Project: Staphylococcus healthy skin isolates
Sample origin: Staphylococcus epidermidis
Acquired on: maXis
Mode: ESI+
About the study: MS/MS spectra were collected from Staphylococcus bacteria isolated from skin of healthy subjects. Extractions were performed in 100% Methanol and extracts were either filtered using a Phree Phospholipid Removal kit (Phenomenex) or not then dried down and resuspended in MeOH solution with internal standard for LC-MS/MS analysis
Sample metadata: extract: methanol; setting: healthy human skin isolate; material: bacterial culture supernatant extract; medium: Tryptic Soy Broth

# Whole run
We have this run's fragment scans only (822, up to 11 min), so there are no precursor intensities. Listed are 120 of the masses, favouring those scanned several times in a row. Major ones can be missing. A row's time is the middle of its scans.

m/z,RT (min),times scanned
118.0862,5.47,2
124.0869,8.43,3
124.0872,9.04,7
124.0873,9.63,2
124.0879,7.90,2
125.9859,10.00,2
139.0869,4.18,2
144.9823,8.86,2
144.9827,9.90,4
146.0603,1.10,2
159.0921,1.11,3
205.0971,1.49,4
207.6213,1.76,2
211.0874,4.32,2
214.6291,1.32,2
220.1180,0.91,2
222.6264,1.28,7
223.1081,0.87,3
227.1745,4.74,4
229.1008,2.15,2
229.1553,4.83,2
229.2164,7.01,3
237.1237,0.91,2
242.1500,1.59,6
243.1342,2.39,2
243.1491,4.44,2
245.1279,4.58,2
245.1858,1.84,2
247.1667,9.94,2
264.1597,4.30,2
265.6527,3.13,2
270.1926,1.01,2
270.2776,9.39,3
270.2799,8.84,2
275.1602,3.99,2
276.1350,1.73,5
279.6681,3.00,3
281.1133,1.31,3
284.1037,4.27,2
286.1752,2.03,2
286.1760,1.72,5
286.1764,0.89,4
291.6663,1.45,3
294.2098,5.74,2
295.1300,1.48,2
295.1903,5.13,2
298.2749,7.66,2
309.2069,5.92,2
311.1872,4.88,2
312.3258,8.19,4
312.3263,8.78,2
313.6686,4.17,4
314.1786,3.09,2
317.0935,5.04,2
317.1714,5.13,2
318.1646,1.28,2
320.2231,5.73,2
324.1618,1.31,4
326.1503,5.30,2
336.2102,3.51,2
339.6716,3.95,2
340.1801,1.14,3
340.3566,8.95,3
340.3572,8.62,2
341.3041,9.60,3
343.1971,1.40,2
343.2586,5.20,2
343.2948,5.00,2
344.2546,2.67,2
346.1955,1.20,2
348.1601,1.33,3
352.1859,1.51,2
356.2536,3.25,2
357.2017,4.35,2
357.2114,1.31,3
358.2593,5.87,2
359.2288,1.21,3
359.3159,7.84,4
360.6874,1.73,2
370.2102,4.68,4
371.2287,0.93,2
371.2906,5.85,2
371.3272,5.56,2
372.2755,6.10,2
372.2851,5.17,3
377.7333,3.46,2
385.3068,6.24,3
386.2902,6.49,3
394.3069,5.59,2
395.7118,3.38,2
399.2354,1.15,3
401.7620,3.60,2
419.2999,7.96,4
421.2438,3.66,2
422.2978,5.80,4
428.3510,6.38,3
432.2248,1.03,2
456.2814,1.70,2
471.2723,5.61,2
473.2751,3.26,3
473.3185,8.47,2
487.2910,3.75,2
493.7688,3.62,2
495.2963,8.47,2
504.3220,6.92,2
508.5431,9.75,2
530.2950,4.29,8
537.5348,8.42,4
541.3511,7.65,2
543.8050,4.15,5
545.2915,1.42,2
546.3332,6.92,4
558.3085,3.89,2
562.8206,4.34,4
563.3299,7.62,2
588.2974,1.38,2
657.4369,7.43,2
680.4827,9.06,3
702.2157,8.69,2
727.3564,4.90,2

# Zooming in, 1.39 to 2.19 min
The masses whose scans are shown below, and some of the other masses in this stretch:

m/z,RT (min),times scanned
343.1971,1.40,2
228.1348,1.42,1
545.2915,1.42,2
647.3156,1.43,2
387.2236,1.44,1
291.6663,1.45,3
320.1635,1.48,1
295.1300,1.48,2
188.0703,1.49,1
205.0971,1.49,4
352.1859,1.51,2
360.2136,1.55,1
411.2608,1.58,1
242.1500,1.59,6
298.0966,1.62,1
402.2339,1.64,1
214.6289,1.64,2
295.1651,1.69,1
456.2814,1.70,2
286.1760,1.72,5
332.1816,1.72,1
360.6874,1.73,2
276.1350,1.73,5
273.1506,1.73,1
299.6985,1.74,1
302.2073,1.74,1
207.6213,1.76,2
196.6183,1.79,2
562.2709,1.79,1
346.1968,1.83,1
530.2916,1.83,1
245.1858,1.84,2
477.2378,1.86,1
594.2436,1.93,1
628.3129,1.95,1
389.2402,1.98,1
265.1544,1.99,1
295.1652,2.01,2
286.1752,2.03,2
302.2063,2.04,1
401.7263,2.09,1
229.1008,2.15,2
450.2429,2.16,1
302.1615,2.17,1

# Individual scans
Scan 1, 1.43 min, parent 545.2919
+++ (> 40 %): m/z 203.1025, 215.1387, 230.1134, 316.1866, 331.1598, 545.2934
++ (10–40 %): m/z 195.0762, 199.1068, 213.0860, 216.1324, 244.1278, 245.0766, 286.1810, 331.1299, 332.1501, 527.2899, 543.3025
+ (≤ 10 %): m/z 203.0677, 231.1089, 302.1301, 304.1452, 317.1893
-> Likely formula C23H40N6O9 ([M+H]+, ion C23H41N6O9+). (p = 0.95).
Assigned peaks:
- 545.2934 = C23H41N6O9+ precursor
- 304.1452 = C7H22N5O8+
- 302.1301 = C7H20N5O8+
- 286.1810 = C18H24NO2+
- 244.1278 = C10H18N3O4+
- 231.1089 = C8H15N4O4+
- 230.1134 = C9H16N3O4+
- 215.1387 = C10H19N2O3+
- 199.1068 = C9H15N2O3+
- 195.0762 = C9H11N2O3+
Possible structures for C23H40N6O9 [M+H]+ (probability):
- CC(C)C(NC(=O)C1CCCN1C(=O)C(NC(=O)C(CCC(N)=O)NC(=O)C(N)C(C)O)C(C)O)C(=O)O (in silico) (0.11)
- CCC(C)C(N)C(=O)NC(C(=O)NC(C(=O)NC(CC(N)=O)C(=O)N1CCCC1C(=O)O)C(C)O)C(C)O (0.09)
- none of these (0.80)

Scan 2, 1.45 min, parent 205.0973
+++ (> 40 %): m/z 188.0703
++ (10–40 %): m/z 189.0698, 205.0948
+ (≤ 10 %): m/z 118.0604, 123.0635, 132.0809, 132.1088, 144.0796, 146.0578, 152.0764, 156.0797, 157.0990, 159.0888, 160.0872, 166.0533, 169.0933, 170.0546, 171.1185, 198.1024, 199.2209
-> [M+H]+ of Tryptophan (C11H12N2O2); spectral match. NC(Cc1c[nH]c2ccccc12)C(=O)O The spectrum does not separate it from O=C(O)CNCc1c[nH]c2ccccc12.
Assigned peaks:
- 205.0948 = C11H13N2O2+ precursor
- 188.0703 = C11H10NO2+ loss of NH3
- 144.0796 = C10H10N+ loss of CH3NO2
- 132.0809 = C9H10N+ loss of C2H3NO2

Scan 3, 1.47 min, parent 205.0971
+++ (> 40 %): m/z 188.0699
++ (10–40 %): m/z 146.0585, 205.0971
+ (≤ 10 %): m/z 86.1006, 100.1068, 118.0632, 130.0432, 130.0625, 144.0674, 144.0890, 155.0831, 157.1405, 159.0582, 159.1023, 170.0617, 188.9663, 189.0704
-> Composition C11H13N2O2+; not identified further. (p = 1.00). Likely class: Indoles and derivatives.
Assigned peaks:
- 205.0971 = C11H13N2O2+ precursor
- 188.0699 = C11H10NO2+ loss of NH3
- 170.0617 = C11H8NO+ loss of H2O + NH3
- 146.0585 = C9H8NO+ loss of C2H5NO

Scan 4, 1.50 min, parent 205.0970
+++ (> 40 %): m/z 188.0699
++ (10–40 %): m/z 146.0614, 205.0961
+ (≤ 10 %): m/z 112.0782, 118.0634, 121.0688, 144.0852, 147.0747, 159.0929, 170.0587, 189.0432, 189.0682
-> Neutral formula C11H12N2O2 ([M+H]+); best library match Tryptophan, SMILES NC(Cc1c[nH]c2ccccc12)C(=O)O. Could also be O=C(O)CNCc1c[nH]c2ccccc12.
Assigned peaks:
- 205.0961 = C11H13N2O2+ precursor
- 188.0699 = C11H10NO2+ loss of NH3
- 170.0587 = C11H8NO+ loss of H2O + NH3
- 159.0929 = C10H11N2+ loss of CH2O2
- 146.0614 = C9H8NO+ loss of C2H5NO
- 118.0634 = C8H8N+ loss of C3H5NO2

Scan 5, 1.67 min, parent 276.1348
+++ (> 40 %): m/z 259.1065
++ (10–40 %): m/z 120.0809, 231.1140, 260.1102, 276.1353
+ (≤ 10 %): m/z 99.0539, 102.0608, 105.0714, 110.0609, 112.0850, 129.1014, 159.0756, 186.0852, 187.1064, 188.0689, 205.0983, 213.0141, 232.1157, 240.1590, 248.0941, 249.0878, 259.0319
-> Composition C14H18N3O3+; not identified further. (p = 1.00).
Assigned peaks:
- 276.1353 = C14H18N3O3+ precursor
- 259.1065 = C14H15N2O3+ loss of NH3
- 231.1140 = C13H15N2O2+ loss of CH3NO
- 188.0689 = C11H10NO2+ loss of C3H8N2O
- 186.0852 = C7H12N3O3+ loss of C7H6
- 129.1014 = C6H13N2O+ loss of C8H5NO2
- 120.0809 = C8H10N+ loss of C6H8N2O3

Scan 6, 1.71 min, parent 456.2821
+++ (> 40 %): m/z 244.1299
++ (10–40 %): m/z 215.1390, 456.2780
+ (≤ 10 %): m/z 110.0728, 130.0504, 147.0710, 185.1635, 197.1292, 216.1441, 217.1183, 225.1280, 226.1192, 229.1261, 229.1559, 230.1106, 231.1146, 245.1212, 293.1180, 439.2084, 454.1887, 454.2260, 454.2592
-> Tentative composition C21H38N5O6+. A better scan would help confirm this. (p = 0.80).
Assigned peaks:
- 456.2780 = C21H38N5O6+ precursor
- 245.1212 = C9H17N4O4+
- 217.1183 = C9H17N2O4+
- 215.1390 = C10H19N2O3+

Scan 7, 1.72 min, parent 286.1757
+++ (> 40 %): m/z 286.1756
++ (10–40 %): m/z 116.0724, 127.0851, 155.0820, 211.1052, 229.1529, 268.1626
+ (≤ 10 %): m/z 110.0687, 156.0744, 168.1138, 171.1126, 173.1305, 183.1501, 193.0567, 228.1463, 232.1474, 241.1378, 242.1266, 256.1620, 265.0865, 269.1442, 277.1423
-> Likely formula C13H23N3O4 ([M+H]+, ion C13H24N3O4+). A better scan would help confirm this. (p = 0.86).
Assigned peaks:
- 286.1756 = C13H24N3O4+ precursor
- 268.1626 = C13H22N3O3+ loss of H2O
- 229.1529 = C11H21N2O3+ loss of C2H3NO
- 211.1052 = C10H15N2O3+ loss of C3H9NO
- 183.1501 = C10H19N2O+ loss of C3H5NO3
- 171.1126 = C8H15N2O2+ loss of C5H9NO2
- 168.1138 = C8H14N3O+ loss of C5H10O3
- 155.0820 = C7H11N2O2+ loss of C6H13NO2
- 127.0851 = C6H11N2O+ loss of C7H13NO3
Possible structures for C13H23N3O4 [M+H]+ (probability):
- CC(C)CC(N)C(=O)NCC(=O)N1CCCC1C(=O)O (0.17)
- Ile-Gly-Pro, CCC(C)C(N)C(=O)NCC(=O)N1CCCC1C(=O)O (0.09)
- Gly-Leu-Pro, CC(C)CC(NC(=O)CN)C(=O)N1CCCC1C(=O)O (0.06)
- Gly-Ile-Pro, CCC(C)C(NC(=O)CN)C(=O)N1CCCC1C(=O)O (0.04)
- none of these (0.64)

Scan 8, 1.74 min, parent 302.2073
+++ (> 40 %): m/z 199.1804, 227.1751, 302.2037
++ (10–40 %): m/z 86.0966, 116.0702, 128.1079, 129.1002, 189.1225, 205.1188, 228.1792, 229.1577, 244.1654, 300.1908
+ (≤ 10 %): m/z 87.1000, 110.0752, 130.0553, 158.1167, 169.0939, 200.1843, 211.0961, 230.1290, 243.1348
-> Formula candidates: C14H28N3O4+ 0.24. Mass differences fit C2H5NO2 to 227.1751. Fragments with one fitting formula: 116.0702 C5H10NO2+, 86.0966 C5H12N+. Commonly read as 86.0966 (leucine or isoleucine immonium), though other structures fit.

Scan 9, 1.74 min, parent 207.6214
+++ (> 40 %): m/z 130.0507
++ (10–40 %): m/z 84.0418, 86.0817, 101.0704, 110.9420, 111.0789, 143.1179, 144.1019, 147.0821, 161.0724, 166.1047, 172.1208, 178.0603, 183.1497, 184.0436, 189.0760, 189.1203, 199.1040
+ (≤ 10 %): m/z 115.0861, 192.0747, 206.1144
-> No annotation.

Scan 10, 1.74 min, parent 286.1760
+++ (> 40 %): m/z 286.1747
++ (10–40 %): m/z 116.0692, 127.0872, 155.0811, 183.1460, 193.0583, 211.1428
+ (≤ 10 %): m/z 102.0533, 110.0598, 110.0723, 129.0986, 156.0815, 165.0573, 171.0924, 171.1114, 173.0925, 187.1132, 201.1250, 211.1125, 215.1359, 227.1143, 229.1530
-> Likely formula C13H23N3O4 ([M+H]+, ion C13H24N3O4+). A better scan would help confirm this. (p = 0.83).
Assigned peaks:
- 286.1747 = C13H24N3O4+ precursor
- 229.1530 = C11H21N2O3+ loss of C2H3NO
- 211.1428 = C11H19N2O2+ loss of C2H5NO2
- 173.0925 = C7H13N2O3+ loss of C6H11NO
- 171.1114 = C8H15N2O2+ loss of C5H9NO2
- 171.0924 = C11H11N2+
- 155.0811 = C7H11N2O2+ loss of C6H13NO2
- 127.0872 = C6H11N2O+ loss of C7H13NO3
- 116.0692 = C5H10NO2+ loss of C8H14N2O2
- 110.0598 = C6H8NO+ loss of C7H16N2O3
- 102.0533 = C4H8NO2+ loss of C9H16N2O2
Possible structures for C13H23N3O4 [M+H]+ (probability):
- CC(C)CC(N)C(=O)NCC(=O)N1CCCC1C(=O)O (0.17)
- Ile-Gly-Pro, CCC(C)C(N)C(=O)NCC(=O)N1CCCC1C(=O)O (0.09)
- Gly-Leu-Pro, CC(C)CC(NC(=O)CN)C(=O)N1CCCC1C(=O)O (0.06)
- Gly-Ile-Pro, CCC(C)C(NC(=O)CN)C(=O)N1CCCC1C(=O)O (0.04)
- none of these (0.64)

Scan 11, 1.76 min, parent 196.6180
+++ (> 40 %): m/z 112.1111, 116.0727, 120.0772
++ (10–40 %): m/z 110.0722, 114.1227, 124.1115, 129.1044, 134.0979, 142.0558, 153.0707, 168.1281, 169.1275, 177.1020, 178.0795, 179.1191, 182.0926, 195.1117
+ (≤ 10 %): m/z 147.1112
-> Not annotated.

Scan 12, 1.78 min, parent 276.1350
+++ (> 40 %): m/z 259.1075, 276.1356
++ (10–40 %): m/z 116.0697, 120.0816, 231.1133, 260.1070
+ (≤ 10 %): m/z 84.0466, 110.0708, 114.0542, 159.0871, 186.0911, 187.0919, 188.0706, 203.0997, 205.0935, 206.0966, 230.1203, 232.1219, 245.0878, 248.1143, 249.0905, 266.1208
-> [M+H]+ of C14H17N3O3; a weak lead is Cyclo(S-Phe-S-Gln), NC(=O)CCC1NC(=O)C(Cc2ccccc2)NC1=O or something close to it. (p = 0.61). Likely class: Carboxylic acids and derivatives.
Assigned peaks:
- 276.1356 = C14H18N3O3+ precursor
- 259.1075 = C14H15N2O3+ loss of NH3
- 231.1133 = C13H15N2O2+ loss of CH3NO
- 188.0706 = C11H10NO2+ loss of C3H8N2O
- 186.0911 = C12H12NO+ loss of C2H6N2O2
- 120.0816 = C8H10N+ loss of C6H8N2O3
- 116.0697 = C5H10NO2+ loss of C9H8N2O

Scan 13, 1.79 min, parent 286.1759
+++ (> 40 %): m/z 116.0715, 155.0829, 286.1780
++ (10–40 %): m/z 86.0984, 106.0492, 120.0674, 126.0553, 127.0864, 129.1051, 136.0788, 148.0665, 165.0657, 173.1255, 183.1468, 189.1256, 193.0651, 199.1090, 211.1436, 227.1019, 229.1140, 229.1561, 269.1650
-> Likely formula C13H23N3O4 ([M+H]+, ion C13H24N3O4+). A better scan would help confirm this. (p = 0.80).
Assigned peaks:
- 286.1780 = C13H24N3O4+ precursor
- 229.1561 = C11H21N2O3+ loss of C2H3NO
- 227.1019 = C10H15N2O4+ loss of C3H9N
- 211.1436 = C11H19N2O2+ loss of C2H5NO2
- 199.1090 = C9H15N2O3+ loss of C4H9NO
- 183.1468 = C10H19N2O+ loss of C3H5NO3
- 155.0829 = C7H11N2O2+ loss of C6H13NO2
- 127.0864 = C6H11N2O+ loss of C7H13NO3
- 126.0553 = C6H8NO2+ loss of C7H16N2O2
- 116.0715 = C5H10NO2+ loss of C8H14N2O2
- 106.0492 = C3H8NO3+ loss of C10H16N2O
Possible structures for C13H23N3O4 [M+H]+ (probability):
- CC(C)CC(N)C(=O)NCC(=O)N1CCCC1C(=O)O (0.17)
- Ile-Gly-Pro, CCC(C)C(N)C(=O)NCC(=O)N1CCCC1C(=O)O (0.09)
- Gly-Leu-Pro, CC(C)CC(NC(=O)CN)C(=O)N1CCCC1C(=O)O (0.06)
- Gly-Ile-Pro, CCC(C)C(NC(=O)CN)C(=O)N1CCCC1C(=O)O (0.04)
- none of these (0.64)

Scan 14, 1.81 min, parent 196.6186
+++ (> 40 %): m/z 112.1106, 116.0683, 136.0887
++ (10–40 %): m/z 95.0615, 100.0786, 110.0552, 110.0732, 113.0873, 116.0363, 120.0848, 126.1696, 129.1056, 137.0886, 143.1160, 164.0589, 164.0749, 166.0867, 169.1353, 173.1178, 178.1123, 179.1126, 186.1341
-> No confident match or formula.

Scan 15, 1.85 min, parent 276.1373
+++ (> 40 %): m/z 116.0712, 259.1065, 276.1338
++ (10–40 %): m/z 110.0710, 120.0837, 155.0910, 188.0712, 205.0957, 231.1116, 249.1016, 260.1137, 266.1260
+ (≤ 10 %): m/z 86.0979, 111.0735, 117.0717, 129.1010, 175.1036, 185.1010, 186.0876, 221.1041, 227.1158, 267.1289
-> Tentative composition C14H18N3O3+. (p = 0.65).
Assigned peaks:
- 276.1338 = C14H18N3O3+ precursor
- 259.1065 = C14H15N2O3+ loss of NH3
- 231.1116 = C13H15N2O2+ loss of CH3NO
- 205.0957 = C11H13N2O2+ loss of C3H5NO
- 188.0712 = C11H10NO2+ loss of C3H8N2O
- 186.0876 = C7H12N3O3+ loss of C7H6
- 129.1010 = C6H13N2O+ loss of C8H5NO2
- 116.0712 = C5H10NO2+ loss of C9H8N2O
- 110.0710 = C5H8N3+ loss of C9H10O3
- 86.0979 = C5H12N+ loss of C9H6N2O3

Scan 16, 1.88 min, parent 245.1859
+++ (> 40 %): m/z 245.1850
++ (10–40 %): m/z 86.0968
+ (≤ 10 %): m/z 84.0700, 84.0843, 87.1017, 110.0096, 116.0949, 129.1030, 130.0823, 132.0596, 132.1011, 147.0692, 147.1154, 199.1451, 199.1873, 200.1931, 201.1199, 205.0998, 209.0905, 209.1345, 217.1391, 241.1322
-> Likely formula C12H24N2O3 ([M+H]+, ion C12H25N2O3+). (p = 0.90). Likely class: Carboxylic acids and derivatives.
Assigned peaks:
- 245.1850 = C12H25N2O3+ precursor
- 199.1451 = C10H19N2O2+ loss of C2H6O
- 147.1154 = C11H15+
- 132.1011 = C6H14NO2+ loss of C6H11NO
- 129.1030 = C6H13N2O+ loss of C6H12O2
- 86.0968 = C5H12N+ loss of C7H13NO3
Possible structures for C12H24N2O3 [M+H]+ (probability):
- Leucylleucine, CC(C)CC(N)C(=O)NC(CC(C)C)C(=O)O (0.07)
- H-Leu-Ile-OH, CCC(C)C(NC(=O)C(N)CC(C)C)C(=O)O (0.05)
- none of these (0.88)

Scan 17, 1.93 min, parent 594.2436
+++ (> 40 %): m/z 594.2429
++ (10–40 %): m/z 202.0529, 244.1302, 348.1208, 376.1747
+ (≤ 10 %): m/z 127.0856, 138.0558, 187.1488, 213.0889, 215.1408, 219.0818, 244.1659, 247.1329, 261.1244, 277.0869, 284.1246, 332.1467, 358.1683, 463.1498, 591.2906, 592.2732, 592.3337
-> Likely formula C23H39N5O11S ([M+H]+, ion C23H40N5O11S+). A better scan would help confirm this. (p = 0.88).
Assigned peaks:
- 594.2429 = C23H40N5O11S+ precursor
- 247.1329 = C15H19O3+
- 244.1659 = C11H22N3O3+
- 202.0529 = C8H12NO3S+
- 187.1488 = C14H19+
- 138.0558 = C7H8NO2+
- 127.0856 = C6H11N2O+

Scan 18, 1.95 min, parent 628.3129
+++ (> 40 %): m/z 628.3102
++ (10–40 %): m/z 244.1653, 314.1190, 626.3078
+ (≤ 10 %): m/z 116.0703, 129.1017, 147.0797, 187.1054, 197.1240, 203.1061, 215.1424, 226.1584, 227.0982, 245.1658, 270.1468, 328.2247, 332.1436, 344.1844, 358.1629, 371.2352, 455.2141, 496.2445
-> Tentative composition C27H46N7O8S+. A better scan would help confirm this. (p = 0.72).
Assigned peaks:
- 244.1653 = C11H22N3O3+
- 226.1584 = C16H20N+
- 215.1424 = C15H19O+
- 197.1240 = C5H17N4O4+
- 147.0797 = C10H11O+
- 129.1017 = C6H13N2O+
- 116.0703 = C5H10NO2+
Possible structures for C27H45N7O8S [M+H]+ (probability):
- CSCCC(NC(=O)C(C)NC(=O)C1CCC(=O)N1)C(=O)NC(C)C(=O)N1CCCC1C(=O)NC(CCCCN)C(=O)O (in silico) (0.12)
- none of these (0.88)

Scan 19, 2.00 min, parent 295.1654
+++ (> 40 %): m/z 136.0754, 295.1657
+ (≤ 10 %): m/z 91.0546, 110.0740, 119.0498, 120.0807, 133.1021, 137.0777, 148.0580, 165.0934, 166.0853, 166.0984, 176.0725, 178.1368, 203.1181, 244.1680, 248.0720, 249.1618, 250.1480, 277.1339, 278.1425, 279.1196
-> Level 3: C15H22N2O4 | [M+H]+ | H-Tyr-Leu-OH or isomer | CC(C)CC(NC(=O)C(N)Cc1ccc(O)cc1)C(=O)O Ambiguous: H-Tyr-Ile-OH (CCC(C)C(NC(=O)C(N)Cc1ccc(O)cc1)C(=O)O) fits too.
Assigned peaks:
- 295.1657 = C15H23N2O4+ precursor
- 249.1618 = C14H21N2O2+ loss of CH2O2
- 166.0853 = C9H12NO2+ loss of C6H11NO2
- 136.0754 = C8H10NO+ loss of C7H13NO3
- 120.0807 = C8H10N+ loss of C7H13NO4
- 119.0498 = C8H7O+ loss of C7H16N2O3
- 91.0546 = C7H7+

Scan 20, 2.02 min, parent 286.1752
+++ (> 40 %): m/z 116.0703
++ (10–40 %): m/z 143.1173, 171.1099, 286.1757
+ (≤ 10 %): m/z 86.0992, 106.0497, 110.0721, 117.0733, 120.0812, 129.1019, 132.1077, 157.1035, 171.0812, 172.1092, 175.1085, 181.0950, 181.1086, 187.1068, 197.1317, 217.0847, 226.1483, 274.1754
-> Likely formula C13H23N3O4 ([M+H]+, ion C13H24N3O4+). (p = 0.95).
Assigned peaks:
- 286.1757 = C13H24N3O4+ precursor
- 143.1173 = C7H15N2O+ loss of C6H9NO3
- 129.1019 = C6H13N2O+ loss of C7H11NO3
- 116.0703 = C5H10NO2+ loss of C8H14N2O2
Possible structures for C13H23N3O4 [M+H]+ (probability):
- Gly-Leu-Pro, CC(C)CC(NC(=O)CN)C(=O)N1CCCC1C(=O)O (0.14)
- Ala-Val-Pro, CC(N)C(=O)NC(C(=O)N1CCCC1C(=O)O)C(C)C (0.09)
- Gly-Ile-Pro, CCC(C)C(NC(=O)CN)C(=O)N1CCCC1C(=O)O (0.06)
- CC(C)CC(N)C(=O)NCC(=O)N1CCCC1C(=O)O (0.06)
- Val-Ala-Pro, CC(NC(=O)C(N)C(C)C)C(=O)N1CCCC1C(=O)O (0.03)
- none of these (0.62)

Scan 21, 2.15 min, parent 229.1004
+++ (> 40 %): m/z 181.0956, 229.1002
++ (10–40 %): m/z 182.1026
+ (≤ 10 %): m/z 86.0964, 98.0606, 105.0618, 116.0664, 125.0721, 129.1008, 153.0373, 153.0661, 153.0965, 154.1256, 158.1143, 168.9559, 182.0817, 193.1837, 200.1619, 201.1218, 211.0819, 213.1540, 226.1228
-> [M+H]+ of C10H16N2O2S; a weak lead is cyclo(methionylpropyl), CSCCC1NC(=O)C2CCCN2C1=O or something close to it. (p = 0.60).
Assigned peaks:
- 229.1002 = C10H17N2O2S+ precursor
- 181.0956 = C9H13N2O2+ loss of CH4S
- 125.0721 = C6H9N2O+ loss of C4H8OS

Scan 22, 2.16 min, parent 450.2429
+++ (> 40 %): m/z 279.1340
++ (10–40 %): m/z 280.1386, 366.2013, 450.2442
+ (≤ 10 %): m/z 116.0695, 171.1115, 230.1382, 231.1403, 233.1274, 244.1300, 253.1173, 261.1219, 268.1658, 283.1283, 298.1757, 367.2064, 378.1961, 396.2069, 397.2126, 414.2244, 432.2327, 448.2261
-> Formula candidates: C19H36N3O9+ 0.17; C23H36N3O4S+ 0.09.

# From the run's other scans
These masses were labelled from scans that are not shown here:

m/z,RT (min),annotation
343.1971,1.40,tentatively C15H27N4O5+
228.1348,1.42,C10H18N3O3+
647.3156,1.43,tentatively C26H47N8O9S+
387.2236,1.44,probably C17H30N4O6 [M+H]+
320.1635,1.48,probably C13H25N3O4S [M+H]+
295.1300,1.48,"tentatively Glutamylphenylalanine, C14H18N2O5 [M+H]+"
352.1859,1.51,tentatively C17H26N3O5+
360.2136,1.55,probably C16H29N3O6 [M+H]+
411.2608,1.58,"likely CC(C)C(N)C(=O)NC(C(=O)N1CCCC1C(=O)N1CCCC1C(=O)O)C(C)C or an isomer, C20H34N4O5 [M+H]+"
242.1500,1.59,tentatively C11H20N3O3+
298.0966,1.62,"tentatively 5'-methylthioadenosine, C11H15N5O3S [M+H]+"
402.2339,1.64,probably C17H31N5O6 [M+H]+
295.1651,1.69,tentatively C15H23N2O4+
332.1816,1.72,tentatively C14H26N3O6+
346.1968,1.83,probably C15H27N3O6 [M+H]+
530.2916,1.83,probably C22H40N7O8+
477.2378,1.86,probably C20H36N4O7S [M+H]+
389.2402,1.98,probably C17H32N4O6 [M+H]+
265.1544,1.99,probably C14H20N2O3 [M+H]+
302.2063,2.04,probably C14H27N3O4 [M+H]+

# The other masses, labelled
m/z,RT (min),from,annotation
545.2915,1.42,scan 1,probably C23H40N6O9 [M+H]+
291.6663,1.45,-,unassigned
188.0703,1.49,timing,probably [M+H-NH3]+ of the molecule that gives 205.0971 (putatively Tryptophan or an isomer)
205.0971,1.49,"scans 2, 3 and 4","putatively Tryptophan or an isomer, C11H12N2O2 [M+H]+"
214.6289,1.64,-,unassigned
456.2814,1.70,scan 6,tentatively C21H38N5O6+
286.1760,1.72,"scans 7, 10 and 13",probably C13H23N3O4 [M+H]+
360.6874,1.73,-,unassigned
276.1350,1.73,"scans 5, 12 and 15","tentatively Cyclo(S-Phe-S-Gln) or an isomer, C14H17N3O3 [M+H]+"
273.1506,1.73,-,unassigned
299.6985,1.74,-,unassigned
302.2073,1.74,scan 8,unassigned
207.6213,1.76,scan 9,unassigned
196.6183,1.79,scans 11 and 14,unassigned
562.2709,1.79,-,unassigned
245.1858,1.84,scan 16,probably C12H24N2O3 [M+H]+
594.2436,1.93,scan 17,probably C23H39N5O11S [M+H]+
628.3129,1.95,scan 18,tentatively C27H46N7O8S+
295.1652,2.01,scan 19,"tentatively H-Tyr-Leu-OH or an isomer, C15H22N2O4 [M+H]+"
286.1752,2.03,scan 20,probably C13H23N3O4 [M+H]+
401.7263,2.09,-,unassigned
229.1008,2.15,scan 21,"tentatively cyclo(methionylpropyl) or an isomer, C10H16N2O2S [M+H]+"
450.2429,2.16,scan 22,unassigned
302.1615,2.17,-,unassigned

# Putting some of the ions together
- At 1.49 min, 2 masses probably come from one molecule, putatively Tryptophan or an isomer (C11H12N2O2): 205.0971 [M+H]+ and 188.0703 [M+H-NH3]+.